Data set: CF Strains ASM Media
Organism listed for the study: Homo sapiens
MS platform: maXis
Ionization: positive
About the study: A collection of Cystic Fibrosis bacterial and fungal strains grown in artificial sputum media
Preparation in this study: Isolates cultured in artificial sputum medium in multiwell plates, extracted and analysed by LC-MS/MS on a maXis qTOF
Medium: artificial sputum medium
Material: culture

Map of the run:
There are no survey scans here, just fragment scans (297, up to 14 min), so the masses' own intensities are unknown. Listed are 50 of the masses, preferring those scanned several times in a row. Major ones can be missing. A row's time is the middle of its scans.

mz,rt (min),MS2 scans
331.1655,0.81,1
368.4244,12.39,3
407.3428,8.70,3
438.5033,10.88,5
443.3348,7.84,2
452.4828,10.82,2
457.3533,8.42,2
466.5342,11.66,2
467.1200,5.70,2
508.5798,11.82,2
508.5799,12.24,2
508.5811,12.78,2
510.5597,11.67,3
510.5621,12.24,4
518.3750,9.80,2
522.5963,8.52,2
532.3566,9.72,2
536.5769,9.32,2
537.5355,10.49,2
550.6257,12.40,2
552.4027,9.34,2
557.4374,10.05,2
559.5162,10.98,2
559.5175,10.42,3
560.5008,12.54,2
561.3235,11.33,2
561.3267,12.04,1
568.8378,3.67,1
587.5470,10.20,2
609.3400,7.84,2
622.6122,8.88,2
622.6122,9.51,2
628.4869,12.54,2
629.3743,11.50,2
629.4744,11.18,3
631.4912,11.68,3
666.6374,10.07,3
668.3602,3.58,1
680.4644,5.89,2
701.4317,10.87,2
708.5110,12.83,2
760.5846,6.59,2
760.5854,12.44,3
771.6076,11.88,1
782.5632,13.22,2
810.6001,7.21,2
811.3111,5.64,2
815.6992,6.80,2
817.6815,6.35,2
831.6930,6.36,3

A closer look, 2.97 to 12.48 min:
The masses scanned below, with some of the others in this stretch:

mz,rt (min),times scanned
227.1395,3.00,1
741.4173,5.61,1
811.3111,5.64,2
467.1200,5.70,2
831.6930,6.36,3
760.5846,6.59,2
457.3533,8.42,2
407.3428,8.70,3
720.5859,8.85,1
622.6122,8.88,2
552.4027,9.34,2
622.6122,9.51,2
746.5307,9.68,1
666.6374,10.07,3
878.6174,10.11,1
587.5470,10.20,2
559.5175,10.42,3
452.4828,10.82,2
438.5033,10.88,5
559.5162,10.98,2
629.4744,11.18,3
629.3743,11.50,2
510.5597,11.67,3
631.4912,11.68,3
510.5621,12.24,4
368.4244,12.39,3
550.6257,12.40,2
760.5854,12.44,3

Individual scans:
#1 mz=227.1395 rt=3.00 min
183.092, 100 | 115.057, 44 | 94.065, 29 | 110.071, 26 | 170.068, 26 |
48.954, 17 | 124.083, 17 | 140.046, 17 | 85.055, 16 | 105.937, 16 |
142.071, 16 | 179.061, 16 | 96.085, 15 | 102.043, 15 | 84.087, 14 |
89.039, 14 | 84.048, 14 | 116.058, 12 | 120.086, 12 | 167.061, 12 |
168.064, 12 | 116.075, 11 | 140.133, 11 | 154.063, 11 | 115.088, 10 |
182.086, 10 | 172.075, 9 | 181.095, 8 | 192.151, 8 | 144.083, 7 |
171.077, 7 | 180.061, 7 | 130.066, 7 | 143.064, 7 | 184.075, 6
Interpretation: Ion formula probably C11H19N2O3+. This spectrum alone may not be enough to confirm it. Some main peaks are unassigned, so the spectrum may be mixed.

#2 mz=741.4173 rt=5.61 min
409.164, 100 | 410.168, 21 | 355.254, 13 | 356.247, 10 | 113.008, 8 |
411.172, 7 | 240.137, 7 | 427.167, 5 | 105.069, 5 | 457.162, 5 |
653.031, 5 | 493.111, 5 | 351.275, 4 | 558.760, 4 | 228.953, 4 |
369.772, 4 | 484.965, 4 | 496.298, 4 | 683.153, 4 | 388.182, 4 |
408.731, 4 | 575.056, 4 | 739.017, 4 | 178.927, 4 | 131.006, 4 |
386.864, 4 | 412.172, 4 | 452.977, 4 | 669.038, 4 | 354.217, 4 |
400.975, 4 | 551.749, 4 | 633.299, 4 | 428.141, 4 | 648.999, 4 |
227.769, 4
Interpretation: No confident formula. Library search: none.

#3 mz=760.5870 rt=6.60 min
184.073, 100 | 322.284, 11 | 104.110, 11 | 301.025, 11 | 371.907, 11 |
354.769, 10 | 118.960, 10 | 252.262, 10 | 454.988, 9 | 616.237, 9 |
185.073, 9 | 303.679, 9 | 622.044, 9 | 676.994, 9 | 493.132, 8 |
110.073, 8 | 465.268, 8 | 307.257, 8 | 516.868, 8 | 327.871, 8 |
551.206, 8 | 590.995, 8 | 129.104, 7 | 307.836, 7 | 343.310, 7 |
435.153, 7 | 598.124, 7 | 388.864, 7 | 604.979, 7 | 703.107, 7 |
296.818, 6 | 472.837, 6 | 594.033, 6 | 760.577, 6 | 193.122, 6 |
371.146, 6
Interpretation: Fragments are those of a phosphatidylcholine. Mass fits PC 34:1, C42H82NO8P, as [M+H]+.
Fragment ions: 184.073 C5H15NO4P+; 193.122 C12H17O2+; 760.577 C42H83NO8P+ (precursor)

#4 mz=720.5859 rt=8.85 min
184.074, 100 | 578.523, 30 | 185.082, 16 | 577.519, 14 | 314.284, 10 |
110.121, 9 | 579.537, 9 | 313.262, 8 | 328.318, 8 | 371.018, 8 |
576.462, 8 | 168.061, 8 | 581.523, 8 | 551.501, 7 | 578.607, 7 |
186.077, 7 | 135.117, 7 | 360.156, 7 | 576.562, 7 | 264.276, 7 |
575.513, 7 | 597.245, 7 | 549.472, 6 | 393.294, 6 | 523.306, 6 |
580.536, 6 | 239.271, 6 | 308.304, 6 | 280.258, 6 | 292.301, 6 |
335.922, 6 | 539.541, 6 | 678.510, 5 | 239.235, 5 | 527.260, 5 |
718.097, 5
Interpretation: Probably PC O-32:0, C40H82NO7P, as [M+H]+.
Fragment ions: 135.117 C10H15+; 184.074 C5H15NO4P+; 185.082 C9H13O4+; 239.271 C17H35+; 292.301 C20H38N+; 314.284 C22H36N+; 539.541 C35H71O3+; 551.501 C35H67O4+; 577.519 C37H69O4+; 578.523 C33H73NO4P+; 579.537 C37H71O4+

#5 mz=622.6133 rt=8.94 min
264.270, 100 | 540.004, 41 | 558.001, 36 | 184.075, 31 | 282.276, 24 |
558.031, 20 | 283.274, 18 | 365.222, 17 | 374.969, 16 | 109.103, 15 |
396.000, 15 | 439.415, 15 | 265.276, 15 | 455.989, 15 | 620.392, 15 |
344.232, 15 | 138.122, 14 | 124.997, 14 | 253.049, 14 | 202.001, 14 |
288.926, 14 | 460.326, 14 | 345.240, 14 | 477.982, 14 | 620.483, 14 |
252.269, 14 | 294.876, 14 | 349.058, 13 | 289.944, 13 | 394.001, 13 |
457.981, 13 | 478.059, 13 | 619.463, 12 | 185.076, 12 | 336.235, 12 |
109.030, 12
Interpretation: The fragments point to ceramide: Cer 18:1;O2/22:0, C40H79NO3, [M+H]+.
Fragment ions: 252.269 C17H34N+; 264.270 C18H34N+; 439.415 C28H55O3+

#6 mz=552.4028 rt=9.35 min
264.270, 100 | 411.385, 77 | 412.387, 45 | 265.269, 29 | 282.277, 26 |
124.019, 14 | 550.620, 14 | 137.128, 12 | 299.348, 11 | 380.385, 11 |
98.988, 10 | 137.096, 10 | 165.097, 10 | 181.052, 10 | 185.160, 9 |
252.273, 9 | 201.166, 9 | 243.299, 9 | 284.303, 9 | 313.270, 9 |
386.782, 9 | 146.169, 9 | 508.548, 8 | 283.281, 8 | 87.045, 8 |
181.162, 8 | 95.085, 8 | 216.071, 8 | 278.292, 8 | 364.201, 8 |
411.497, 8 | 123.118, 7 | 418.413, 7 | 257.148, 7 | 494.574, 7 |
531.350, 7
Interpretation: Ion formula probably C28H59NO7P+. Class: Glycerophospholipids.
Fragment ions: 87.045 C4H7O2+; 95.085 C7H11+; 123.118 C9H15+; 137.096 C9H13O+; 264.270 C18H34N+; 411.385 C26H51O3+

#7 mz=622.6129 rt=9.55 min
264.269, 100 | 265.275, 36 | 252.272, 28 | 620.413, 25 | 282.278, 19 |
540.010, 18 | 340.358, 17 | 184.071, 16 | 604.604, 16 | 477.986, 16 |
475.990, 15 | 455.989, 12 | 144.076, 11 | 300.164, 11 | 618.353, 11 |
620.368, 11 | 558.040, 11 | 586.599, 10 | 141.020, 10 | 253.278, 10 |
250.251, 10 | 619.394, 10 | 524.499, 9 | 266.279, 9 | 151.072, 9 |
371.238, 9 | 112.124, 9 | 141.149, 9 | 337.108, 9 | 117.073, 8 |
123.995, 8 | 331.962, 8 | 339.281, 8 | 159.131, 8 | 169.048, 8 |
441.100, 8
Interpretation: Level 3: Cer 18:1;O2/22:0 | C40H79NO3 | [M+H]+.
Fragment ions: 250.251 C17H32N+; 264.269 C18H34N+; 282.278 C18H36NO+; 340.358 C22H46NO+; 604.604 C40H78NO2+

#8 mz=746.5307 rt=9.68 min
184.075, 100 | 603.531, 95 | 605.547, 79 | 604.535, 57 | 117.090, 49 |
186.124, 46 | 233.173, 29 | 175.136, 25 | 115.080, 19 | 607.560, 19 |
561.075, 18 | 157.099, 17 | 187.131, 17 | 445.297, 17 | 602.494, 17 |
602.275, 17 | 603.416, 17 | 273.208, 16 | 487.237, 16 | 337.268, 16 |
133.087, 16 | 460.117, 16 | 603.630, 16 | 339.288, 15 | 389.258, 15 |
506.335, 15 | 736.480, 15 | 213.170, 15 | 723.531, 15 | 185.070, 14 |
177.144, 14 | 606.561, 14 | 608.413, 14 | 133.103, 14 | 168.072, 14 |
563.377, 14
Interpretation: Ion formula probably C40H77NO9P+.
Fragment ions: 117.090 C6H13O2+; 184.075 C12H10NO+; 233.173 C12H25O4+; 339.288 C21H39O3+

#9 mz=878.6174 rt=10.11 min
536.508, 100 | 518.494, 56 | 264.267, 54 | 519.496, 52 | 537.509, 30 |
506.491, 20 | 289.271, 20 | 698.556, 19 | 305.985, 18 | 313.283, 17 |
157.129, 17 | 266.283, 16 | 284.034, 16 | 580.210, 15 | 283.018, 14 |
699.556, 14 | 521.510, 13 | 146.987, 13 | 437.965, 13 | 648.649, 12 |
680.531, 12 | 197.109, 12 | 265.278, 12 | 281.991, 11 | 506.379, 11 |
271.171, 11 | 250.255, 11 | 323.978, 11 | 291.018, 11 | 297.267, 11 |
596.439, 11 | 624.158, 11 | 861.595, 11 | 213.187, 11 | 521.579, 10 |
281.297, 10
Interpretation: A weak lead: Hex2Cer 34:1;O3, C46H87NO14, [M+H]+. A better scan would help confirm this.
Fragment ions: 213.187 C13H25O2+; 250.255 C17H32N+; 264.267 C18H34N+; 266.283 C18H36N+; 271.171 C18H23O2+; 506.491 C33H64NO2+; 518.494 C34H64NO2+; 536.508 C34H66NO3+; 596.439 C30H62NO10+; 680.531 C36H74NO10+; 698.556 C40H76NO8+; 699.556 C44H75O6+; 861.595 C46H85O14+

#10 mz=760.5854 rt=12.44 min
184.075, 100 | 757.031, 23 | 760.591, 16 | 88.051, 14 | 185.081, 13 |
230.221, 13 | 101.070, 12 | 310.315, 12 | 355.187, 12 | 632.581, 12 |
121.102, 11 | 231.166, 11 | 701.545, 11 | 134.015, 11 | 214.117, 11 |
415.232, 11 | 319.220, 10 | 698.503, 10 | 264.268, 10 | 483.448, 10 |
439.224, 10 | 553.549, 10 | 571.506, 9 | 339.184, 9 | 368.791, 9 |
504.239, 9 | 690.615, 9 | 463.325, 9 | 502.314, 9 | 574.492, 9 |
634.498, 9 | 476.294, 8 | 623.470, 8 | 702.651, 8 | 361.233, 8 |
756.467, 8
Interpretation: Level 3: PC 34:1 | C42H82NO8P | [M+H]+.
Fragment ions: 121.102 C9H13+; 264.268 C18H34N+; 355.187 C15H32O7P+; 574.492 C33H69NO4P+; 623.470 C33H68O8P+; 701.545 C40H78O7P+; 760.591 C42H83NO8P+ (precursor)

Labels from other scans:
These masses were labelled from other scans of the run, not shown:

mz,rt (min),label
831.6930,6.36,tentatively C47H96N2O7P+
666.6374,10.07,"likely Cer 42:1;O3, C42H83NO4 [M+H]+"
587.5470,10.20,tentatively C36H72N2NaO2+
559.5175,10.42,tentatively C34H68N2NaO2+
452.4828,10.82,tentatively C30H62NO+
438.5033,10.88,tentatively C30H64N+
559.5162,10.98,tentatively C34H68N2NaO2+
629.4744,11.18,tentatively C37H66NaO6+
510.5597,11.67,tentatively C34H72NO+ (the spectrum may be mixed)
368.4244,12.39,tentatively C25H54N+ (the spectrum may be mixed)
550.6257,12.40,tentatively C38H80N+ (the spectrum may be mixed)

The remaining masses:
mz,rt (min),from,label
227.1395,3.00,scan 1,tentatively C11H19N2O3+ (the spectrum may be mixed)
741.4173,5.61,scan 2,unknown
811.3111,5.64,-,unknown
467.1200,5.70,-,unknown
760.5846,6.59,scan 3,"PC 34:1, C42H82NO8P [M+H]+"
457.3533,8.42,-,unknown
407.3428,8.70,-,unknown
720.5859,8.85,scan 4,"likely PC O-32:0, C40H82NO7P [M+H]+"
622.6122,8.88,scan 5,"Cer 18:1;O2/22:0, C40H79NO3 [M+H]+"
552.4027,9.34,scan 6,tentatively C28H59NO7P+
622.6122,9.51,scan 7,"Cer 18:1;O2/22:0, C40H79NO3 [M+H]+"
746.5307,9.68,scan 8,tentatively C40H77NO9P+
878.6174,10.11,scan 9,"tentatively Hex2Cer 34:1;O3, C46H87NO14 [M+H]+"
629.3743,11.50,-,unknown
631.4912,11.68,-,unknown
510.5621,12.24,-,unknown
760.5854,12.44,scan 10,"PC 34:1, C42H82NO8P [M+H]+"